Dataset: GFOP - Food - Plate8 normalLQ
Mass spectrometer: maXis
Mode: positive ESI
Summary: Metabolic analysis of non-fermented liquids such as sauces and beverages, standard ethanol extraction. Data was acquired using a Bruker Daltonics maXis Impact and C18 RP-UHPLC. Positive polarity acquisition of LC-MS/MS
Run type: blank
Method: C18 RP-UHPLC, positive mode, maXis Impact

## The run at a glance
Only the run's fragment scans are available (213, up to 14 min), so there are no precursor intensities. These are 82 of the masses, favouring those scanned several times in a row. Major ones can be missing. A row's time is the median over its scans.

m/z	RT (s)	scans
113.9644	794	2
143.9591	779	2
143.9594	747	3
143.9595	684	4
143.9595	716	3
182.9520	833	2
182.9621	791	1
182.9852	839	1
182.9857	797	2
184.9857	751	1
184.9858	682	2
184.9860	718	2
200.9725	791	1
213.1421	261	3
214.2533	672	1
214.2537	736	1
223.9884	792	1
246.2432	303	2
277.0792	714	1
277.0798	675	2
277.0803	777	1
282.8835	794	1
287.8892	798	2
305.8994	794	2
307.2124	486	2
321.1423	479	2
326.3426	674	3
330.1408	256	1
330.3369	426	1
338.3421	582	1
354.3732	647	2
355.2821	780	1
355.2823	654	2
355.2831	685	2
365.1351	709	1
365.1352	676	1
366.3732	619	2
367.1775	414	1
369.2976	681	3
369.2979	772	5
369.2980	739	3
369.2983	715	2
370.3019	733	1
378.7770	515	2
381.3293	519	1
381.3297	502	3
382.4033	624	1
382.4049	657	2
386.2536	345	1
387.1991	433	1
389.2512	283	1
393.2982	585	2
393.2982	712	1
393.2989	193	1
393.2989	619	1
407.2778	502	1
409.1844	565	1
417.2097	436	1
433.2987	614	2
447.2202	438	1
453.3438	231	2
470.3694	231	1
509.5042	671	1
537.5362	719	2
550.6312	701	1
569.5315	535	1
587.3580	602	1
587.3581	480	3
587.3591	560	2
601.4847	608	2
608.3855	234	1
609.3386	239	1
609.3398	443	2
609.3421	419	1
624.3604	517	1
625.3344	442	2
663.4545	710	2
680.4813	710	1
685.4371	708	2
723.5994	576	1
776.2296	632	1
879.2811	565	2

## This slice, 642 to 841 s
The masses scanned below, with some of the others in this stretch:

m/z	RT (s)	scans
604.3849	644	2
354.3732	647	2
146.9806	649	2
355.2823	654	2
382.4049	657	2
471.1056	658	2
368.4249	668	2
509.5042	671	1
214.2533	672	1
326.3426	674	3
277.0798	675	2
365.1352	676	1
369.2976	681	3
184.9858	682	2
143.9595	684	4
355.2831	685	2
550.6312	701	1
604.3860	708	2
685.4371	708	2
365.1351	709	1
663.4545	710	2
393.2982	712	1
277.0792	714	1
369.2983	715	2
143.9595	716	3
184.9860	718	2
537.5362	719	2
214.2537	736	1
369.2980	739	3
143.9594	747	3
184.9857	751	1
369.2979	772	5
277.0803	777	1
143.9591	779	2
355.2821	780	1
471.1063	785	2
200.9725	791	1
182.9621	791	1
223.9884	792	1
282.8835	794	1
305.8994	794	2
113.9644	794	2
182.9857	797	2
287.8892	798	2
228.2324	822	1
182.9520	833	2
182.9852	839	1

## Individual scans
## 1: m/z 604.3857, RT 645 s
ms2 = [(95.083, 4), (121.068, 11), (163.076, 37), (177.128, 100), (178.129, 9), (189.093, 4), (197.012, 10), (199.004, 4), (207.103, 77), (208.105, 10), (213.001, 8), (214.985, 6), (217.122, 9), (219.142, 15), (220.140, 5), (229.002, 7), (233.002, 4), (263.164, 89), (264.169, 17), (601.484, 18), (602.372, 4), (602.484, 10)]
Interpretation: [M+NH4]+ of C34H50O8; probably Cc1cc(CCC(=O)OCCOCCOCCOC(=O)CCc2cc(C)c(O)c(C(C)(C)C)c2)cc(C(C)(C)C)c1O or a near isomer. Likely class: Benzene and substituted derivatives.
Possible structures for C34H50O8 [M+NH4]+ (probability):
Cc1cc(CCC(=O)OCCOCCOCCOC(=O)CCc2cc(C)c(O)c(C(C)(C)C)c2)cc(C(C)(C)C)c1O, p=0.41
not listed, p=0.59
Assigned peaks:
m/z 163.076 C10H11O2+
m/z 177.128 C12H17O+
m/z 207.103 C12H15O3+
m/z 217.122 C14H17O2+
m/z 263.164 C16H23O3+

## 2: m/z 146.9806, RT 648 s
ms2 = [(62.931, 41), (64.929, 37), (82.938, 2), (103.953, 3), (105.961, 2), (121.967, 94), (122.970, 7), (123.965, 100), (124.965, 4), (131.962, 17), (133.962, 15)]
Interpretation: Reads as inorganic or metal-containing ion.

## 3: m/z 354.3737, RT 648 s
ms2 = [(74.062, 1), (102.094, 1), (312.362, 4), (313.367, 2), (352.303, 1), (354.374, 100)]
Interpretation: Tentative composition C23H48NO+.

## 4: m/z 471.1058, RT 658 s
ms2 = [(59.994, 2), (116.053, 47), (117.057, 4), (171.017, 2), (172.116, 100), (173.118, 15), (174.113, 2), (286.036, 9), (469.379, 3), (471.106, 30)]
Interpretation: Likely aluminium adduct ion: AlC17H25O12Na+.

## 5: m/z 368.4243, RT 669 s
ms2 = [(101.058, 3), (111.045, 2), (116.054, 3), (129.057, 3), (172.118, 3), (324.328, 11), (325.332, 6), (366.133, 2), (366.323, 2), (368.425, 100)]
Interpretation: Tentative composition C25H54N+. A better scan would help confirm this.

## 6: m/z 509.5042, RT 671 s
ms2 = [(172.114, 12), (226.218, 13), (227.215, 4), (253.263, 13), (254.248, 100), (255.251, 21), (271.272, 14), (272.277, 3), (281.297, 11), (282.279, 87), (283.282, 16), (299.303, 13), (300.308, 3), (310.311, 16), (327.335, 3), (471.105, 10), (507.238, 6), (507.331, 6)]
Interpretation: Formula candidates: C32H65N2O2+, score 0.46. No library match.

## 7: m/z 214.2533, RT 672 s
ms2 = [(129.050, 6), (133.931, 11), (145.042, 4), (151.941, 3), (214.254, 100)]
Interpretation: The ion is C14H32N+.

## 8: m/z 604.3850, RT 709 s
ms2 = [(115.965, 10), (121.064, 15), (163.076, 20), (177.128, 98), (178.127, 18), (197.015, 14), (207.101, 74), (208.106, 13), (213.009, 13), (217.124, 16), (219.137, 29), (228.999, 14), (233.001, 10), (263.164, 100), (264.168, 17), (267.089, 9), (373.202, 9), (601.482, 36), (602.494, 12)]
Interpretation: [M+NH4]+ of C34H50O8; probably Cc1cc(CCC(=O)OCCOCCOCCOC(=O)CCc2cc(C)c(O)c(C(C)(C)C)c2)cc(C(C)(C)C)c1O or a near isomer. Likely class: Benzene and substituted derivatives.
Possible structures for C34H50O8 [M+NH4]+ (probability):
Cc1cc(CCC(=O)OCCOCCOCCOC(=O)CCc2cc(C)c(O)c(C(C)(C)C)c2)cc(C(C)(C)C)c1O, p=0.40
not listed, p=0.60
Assigned peaks:
m/z 121.064 C8H9O+
m/z 177.128 C12H17O+
m/z 207.101 C12H15O3+
m/z 219.137 C14H19O2+
m/z 228.999 C8H5O8+
m/z 263.164 C16H23O3+
m/z 373.202 C22H29O5+

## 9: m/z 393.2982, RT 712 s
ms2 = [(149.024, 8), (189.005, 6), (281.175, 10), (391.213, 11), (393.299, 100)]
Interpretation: Tentative composition C22H42NaO4+.

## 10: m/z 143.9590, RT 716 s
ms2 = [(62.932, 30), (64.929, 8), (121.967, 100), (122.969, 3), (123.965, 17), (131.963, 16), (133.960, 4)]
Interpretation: Reads as inorganic or metal-containing ion.

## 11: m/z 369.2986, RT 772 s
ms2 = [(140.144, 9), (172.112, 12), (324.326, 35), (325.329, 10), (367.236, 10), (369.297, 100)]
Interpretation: No formula scored well. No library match.

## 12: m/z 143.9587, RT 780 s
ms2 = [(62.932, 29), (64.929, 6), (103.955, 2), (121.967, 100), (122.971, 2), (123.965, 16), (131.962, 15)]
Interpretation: Reads as inorganic or metal-containing ion.

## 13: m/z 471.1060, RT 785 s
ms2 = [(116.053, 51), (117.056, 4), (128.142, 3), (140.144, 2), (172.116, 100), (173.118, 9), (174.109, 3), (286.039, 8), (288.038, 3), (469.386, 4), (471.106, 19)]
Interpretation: Likely aluminium adduct ion: AlC17H25O12Na+.

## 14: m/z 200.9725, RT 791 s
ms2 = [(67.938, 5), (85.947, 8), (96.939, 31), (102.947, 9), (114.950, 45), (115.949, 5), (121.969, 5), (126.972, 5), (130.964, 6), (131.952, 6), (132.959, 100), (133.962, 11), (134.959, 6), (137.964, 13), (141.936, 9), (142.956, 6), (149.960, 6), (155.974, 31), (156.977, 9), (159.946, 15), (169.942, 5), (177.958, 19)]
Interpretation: Reads as inorganic or metal-containing ion.

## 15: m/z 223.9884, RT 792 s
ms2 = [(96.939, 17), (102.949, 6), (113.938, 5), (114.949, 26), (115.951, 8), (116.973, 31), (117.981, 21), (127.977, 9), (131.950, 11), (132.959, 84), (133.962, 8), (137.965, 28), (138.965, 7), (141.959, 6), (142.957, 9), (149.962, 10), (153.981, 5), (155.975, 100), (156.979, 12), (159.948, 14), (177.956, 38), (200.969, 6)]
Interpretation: Reads as inorganic or metal-containing ion.

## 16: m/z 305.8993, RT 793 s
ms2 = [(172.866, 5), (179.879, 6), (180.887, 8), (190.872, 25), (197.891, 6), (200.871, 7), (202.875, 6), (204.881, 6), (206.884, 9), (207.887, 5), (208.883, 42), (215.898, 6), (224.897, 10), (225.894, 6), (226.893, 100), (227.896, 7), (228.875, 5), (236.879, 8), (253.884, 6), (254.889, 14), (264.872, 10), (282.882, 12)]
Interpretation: Reads as inorganic or metal-containing ion.

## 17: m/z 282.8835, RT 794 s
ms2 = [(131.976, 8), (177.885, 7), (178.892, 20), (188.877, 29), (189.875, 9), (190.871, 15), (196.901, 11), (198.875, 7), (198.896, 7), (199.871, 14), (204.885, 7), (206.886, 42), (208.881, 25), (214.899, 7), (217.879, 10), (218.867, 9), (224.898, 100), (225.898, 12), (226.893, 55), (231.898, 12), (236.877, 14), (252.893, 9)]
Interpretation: Reads as inorganic or metal-containing ion.

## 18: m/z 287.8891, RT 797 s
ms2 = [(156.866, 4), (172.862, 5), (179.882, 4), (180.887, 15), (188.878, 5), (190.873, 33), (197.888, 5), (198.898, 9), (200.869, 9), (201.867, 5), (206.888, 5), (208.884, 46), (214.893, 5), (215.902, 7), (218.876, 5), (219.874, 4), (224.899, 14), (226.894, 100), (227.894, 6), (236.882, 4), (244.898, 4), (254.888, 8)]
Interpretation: Reads as inorganic or metal-containing ion.

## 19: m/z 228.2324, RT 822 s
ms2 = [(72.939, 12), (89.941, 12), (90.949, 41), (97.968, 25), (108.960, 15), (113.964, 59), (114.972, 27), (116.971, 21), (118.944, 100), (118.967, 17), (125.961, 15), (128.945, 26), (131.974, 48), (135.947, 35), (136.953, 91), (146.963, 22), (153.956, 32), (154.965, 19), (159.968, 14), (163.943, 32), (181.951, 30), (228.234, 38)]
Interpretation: Tentative composition C14H30NO+. This spectrum alone may not be enough to confirm it. Much of the strong signal is not assigned to this ion.

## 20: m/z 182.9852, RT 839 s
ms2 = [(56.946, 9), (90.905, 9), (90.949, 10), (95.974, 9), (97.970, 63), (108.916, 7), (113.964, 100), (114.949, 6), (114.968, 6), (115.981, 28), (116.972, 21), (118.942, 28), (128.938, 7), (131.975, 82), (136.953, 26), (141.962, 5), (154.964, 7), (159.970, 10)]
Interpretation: Reads as inorganic or metal-containing ion.

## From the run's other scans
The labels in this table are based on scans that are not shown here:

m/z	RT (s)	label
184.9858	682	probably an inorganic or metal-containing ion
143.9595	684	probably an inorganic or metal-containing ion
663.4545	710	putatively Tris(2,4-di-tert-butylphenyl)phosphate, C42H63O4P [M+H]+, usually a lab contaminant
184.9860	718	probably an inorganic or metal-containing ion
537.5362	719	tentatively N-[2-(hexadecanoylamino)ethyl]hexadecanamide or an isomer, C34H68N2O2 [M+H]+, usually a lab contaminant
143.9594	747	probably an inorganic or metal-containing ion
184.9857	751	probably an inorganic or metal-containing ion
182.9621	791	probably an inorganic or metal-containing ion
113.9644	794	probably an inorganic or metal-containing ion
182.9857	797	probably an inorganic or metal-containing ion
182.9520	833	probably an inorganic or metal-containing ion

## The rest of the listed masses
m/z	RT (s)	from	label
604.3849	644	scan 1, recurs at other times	likely Cc1cc(CCC(=O)OCCOCCOCCOC(=O)CCc2cc(C)c(O)c(C(C)(C)C)c2)cc(C(C)(C)C)c1O or an isomer, C34H50O8 [M+NH4]+, usually a lab contaminant (perhaps background, or a peak's tail)
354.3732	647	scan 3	tentatively C23H48NO+
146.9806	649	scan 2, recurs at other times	probably an inorganic or metal-containing ion (perhaps background, or a peak's tail)
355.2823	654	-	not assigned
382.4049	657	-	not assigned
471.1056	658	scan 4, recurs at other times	probably an aluminium adduct ion (perhaps background, or a peak's tail)
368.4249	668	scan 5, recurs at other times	tentatively C25H54N+ (perhaps background, or a peak's tail)
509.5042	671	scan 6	not assigned
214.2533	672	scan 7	probably C14H32N+
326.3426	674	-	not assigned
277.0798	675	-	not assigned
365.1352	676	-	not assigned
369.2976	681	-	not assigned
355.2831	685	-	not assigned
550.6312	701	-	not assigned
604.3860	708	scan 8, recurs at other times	likely Cc1cc(CCC(=O)OCCOCCOCCOC(=O)CCc2cc(C)c(O)c(C(C)(C)C)c2)cc(C(C)(C)C)c1O or an isomer, C34H50O8 [M+NH4]+, usually a lab contaminant (perhaps background, or a peak's tail)
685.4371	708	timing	probably [M+Na]+ of the molecule that gives 663.4545 (putatively Tris(2,4-di-tert-butylphenyl)phosphate), usually a lab contaminant
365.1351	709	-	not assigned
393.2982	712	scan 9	tentatively C22H42NaO4+
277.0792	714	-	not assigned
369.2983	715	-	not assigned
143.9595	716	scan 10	probably an inorganic or metal-containing ion
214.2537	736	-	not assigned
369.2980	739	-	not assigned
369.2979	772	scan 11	not assigned
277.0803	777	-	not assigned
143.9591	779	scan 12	probably an inorganic or metal-containing ion
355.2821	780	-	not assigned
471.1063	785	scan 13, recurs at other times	probably an aluminium adduct ion (perhaps background, or a peak's tail)
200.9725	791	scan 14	probably an inorganic or metal-containing ion
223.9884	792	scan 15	probably an inorganic or metal-containing ion
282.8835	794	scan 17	probably an inorganic or metal-containing ion
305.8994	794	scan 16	probably an inorganic or metal-containing ion
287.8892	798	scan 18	probably an inorganic or metal-containing ion
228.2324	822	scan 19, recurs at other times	tentatively C14H30NO+ (the spectrum may be mixed) (perhaps background, or a peak's tail)
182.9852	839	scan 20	probably an inorganic or metal-containing ion

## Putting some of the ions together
- At 710 s, 2 masses probably come from one molecule, putatively Tris(2,4-di-tert-butylphenyl)phosphate (C42H63O4P), usually a lab contaminant: 663.4545 [M+H]+ and 685.4371 [M+Na]+.